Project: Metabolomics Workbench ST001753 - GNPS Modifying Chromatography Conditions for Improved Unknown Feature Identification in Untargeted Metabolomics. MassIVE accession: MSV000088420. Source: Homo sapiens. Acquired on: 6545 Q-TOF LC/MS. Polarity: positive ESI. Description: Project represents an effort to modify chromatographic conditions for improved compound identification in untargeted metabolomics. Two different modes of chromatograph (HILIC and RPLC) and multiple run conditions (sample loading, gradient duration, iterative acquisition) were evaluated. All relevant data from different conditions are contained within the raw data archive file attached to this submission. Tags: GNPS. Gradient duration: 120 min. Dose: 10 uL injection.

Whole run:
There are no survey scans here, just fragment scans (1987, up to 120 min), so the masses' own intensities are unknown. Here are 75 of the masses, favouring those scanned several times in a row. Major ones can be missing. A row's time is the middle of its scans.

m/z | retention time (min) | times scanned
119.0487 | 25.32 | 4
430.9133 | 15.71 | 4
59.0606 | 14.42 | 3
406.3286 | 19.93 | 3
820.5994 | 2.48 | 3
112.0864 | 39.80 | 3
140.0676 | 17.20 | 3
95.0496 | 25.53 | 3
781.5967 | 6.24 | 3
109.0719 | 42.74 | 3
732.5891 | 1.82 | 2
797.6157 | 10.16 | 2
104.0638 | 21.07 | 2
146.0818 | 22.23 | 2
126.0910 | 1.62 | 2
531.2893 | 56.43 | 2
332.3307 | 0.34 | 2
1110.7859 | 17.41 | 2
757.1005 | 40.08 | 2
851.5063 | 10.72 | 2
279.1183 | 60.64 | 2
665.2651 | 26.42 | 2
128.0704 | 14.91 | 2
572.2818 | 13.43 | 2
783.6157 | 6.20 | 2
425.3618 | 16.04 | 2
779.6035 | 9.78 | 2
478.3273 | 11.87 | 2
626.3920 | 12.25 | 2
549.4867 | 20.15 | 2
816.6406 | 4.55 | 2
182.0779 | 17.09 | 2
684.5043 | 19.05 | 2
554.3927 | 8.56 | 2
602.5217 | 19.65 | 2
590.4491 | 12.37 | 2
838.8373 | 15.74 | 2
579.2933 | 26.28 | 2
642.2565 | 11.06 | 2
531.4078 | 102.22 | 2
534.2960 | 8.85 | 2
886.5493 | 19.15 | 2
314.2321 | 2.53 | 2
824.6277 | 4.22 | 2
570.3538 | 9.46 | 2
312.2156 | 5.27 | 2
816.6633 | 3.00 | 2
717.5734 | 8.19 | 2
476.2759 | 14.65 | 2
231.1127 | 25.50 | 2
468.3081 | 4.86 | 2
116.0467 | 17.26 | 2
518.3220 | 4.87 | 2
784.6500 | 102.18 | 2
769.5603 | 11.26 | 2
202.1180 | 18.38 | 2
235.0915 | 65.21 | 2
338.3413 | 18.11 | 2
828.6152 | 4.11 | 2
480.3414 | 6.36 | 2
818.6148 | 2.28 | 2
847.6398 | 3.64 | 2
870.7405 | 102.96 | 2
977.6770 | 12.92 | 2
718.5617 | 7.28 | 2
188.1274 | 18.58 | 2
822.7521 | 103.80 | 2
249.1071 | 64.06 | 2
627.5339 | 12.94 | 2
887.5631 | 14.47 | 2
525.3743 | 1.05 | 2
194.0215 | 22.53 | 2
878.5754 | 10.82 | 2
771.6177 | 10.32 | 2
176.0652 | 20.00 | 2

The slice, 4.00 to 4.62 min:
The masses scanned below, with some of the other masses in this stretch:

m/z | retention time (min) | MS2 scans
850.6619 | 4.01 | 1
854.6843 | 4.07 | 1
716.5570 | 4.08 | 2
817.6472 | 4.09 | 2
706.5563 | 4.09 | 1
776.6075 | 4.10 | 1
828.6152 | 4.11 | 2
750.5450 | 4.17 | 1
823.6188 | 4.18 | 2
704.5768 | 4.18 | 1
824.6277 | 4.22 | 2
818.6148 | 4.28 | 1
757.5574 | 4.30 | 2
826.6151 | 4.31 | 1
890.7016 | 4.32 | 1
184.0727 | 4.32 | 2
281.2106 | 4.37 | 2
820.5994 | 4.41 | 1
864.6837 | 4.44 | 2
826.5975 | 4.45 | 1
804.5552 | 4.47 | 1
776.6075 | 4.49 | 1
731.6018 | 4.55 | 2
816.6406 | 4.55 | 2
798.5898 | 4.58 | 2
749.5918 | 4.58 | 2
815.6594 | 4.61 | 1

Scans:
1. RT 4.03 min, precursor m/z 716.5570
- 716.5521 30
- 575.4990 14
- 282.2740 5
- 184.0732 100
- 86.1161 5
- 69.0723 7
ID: ether phosphatidylcholine; PC O-32:2; C40H78NO7P; [M+H]+.
Assigned peaks:
716.5521: precursor
184.0732: C5H15NO4P+

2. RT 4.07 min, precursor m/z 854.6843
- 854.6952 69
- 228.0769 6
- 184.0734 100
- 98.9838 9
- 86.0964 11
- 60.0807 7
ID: Fragments with one fitting formula: 86.0964 C5H12N+, 60.0807 C3H10N+. No confident formula. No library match.

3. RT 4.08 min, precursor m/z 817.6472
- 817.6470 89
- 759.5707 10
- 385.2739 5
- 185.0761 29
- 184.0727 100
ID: Likely the lipid PC 38:1 (C46H90NO8P, [M+H]+). The selected precursor is its M+1 isotope peak.

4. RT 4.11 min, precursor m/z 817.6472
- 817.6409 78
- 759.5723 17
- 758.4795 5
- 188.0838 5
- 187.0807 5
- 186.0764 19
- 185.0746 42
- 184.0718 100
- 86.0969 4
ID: Likely the lipid PC 38:1 (C46H90NO8P, [M+H]+). The selected precursor is its M+1 isotope peak.

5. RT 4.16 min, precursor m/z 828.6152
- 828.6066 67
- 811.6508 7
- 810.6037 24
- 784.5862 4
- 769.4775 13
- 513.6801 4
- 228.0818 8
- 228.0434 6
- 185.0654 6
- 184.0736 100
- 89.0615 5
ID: Tentative composition C46H87NO9P+. This scan alone may not settle the call.
Assigned peaks:
828.6066: precursor
810.6037: C46H85NO8P+
784.5862: C44H83NO8P+
228.0818: C17H10N+
184.0736: C5H15NO4P+

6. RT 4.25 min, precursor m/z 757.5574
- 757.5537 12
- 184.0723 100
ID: Tentative composition C42H79NO8P+. The selected precursor is its M+1 isotope peak.

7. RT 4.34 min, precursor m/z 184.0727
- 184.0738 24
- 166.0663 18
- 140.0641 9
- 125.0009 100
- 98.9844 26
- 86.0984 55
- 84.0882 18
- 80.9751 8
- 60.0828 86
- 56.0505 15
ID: The ion is C5H15NO4P+. This scan alone may not settle the call. Much of the strong signal is not assigned to this ion.

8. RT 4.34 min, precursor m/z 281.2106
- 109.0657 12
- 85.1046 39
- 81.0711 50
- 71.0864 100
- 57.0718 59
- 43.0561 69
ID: Fragments with one fitting formula: 109.0657 C7H9O+, 71.0864 C5H11+. No confident formula. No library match.

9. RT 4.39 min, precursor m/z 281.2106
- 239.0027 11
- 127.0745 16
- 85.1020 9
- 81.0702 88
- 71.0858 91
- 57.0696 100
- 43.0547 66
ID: The ion is C17H29O3+.
Assigned peaks:
127.0745: C7H11O2+
85.1020: C6H13+
81.0702: C6H9+
71.0858: C5H11+
57.0696: C4H9+
43.0547: C3H7+

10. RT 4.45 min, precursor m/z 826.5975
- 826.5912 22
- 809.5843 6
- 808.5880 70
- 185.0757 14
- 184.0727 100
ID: Likely formula C46H84NO9P ([M+H]+, ion C46H85NO9P+). Likely class: Glycerophospholipids.
Assigned peaks:
826.5912: precursor
808.5880: C46H83NO8P+
184.0727: C5H15NO4P+

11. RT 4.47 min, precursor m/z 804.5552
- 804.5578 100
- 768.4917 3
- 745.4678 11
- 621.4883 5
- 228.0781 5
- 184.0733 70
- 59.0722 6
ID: Fragments are those of a phosphatidylcholine. Mass fits PC 38:7, C46H78NO8P, as [M+H]+.
Assigned peaks:
804.5578: precursor
228.0781: C10H15NO3P+
184.0733: C5H15NO4P+

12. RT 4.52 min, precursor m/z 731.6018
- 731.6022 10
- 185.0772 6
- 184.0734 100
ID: The ion is C41H84N2O6P+. Likely class: Sphingolipids.
Assigned peaks:
731.6022: precursor
184.0734: C5H15NO4P+

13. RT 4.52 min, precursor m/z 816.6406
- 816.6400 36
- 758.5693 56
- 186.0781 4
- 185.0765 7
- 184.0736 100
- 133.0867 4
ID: Fragments are those of a phosphatidylcholine. Mass fits PC 38:1, C46H90NO8P, as [M+H]+.
Assigned peaks:
816.6400: precursor
758.5693: C42H81NO8P+
184.0736: C5H15NO4P+

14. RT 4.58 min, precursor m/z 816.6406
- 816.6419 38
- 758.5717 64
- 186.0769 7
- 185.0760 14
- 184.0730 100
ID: phosphatidylcholine; PC 38:1; C46H90NO8P; [M+H]+. Sum composition; the individual chains are not resolved.
Assigned peaks:
816.6419: precursor
758.5717: C42H81NO8P+
184.0730: C5H15NO4P+

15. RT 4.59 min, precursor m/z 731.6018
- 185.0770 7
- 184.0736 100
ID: Level 3: SM 36:1;O2 | C41H83N2O6P | [M+H]+.
Assigned peaks:
184.0736: C5H15NO4P+

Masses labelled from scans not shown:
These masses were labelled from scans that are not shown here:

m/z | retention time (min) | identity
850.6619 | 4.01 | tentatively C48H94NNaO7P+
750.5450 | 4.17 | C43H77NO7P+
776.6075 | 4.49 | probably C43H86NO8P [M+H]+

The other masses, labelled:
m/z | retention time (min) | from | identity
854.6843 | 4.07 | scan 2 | unknown
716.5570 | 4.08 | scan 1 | PC O-32:2, C40H78NO7P [M+H]+
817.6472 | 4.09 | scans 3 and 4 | perhaps an isotope peak of C46H91NO8P+
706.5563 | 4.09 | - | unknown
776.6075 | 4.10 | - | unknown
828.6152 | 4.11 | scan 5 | tentatively C46H87NO9P+
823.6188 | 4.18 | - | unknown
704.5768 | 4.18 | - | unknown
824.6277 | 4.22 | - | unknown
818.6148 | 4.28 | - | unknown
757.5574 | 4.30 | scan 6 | perhaps an isotope peak of C42H79NO8P+
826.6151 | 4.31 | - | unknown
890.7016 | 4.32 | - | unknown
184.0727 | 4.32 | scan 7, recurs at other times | probably C5H15NO4P+ (the spectrum may be mixed) (perhaps background, or a peak's tail)
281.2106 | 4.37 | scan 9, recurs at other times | C17H29O3+ (perhaps background, or a peak's tail)
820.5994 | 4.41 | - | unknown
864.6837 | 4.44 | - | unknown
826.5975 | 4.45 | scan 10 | probably C46H84NO9P [M+H]+
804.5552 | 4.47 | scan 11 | PC 38:7, C46H78NO8P [M+H]+
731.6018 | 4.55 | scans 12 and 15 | SM 36:1;O2, C41H83N2O6P [M+H]+
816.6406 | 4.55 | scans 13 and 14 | PC 38:1, C46H90NO8P [M+H]+
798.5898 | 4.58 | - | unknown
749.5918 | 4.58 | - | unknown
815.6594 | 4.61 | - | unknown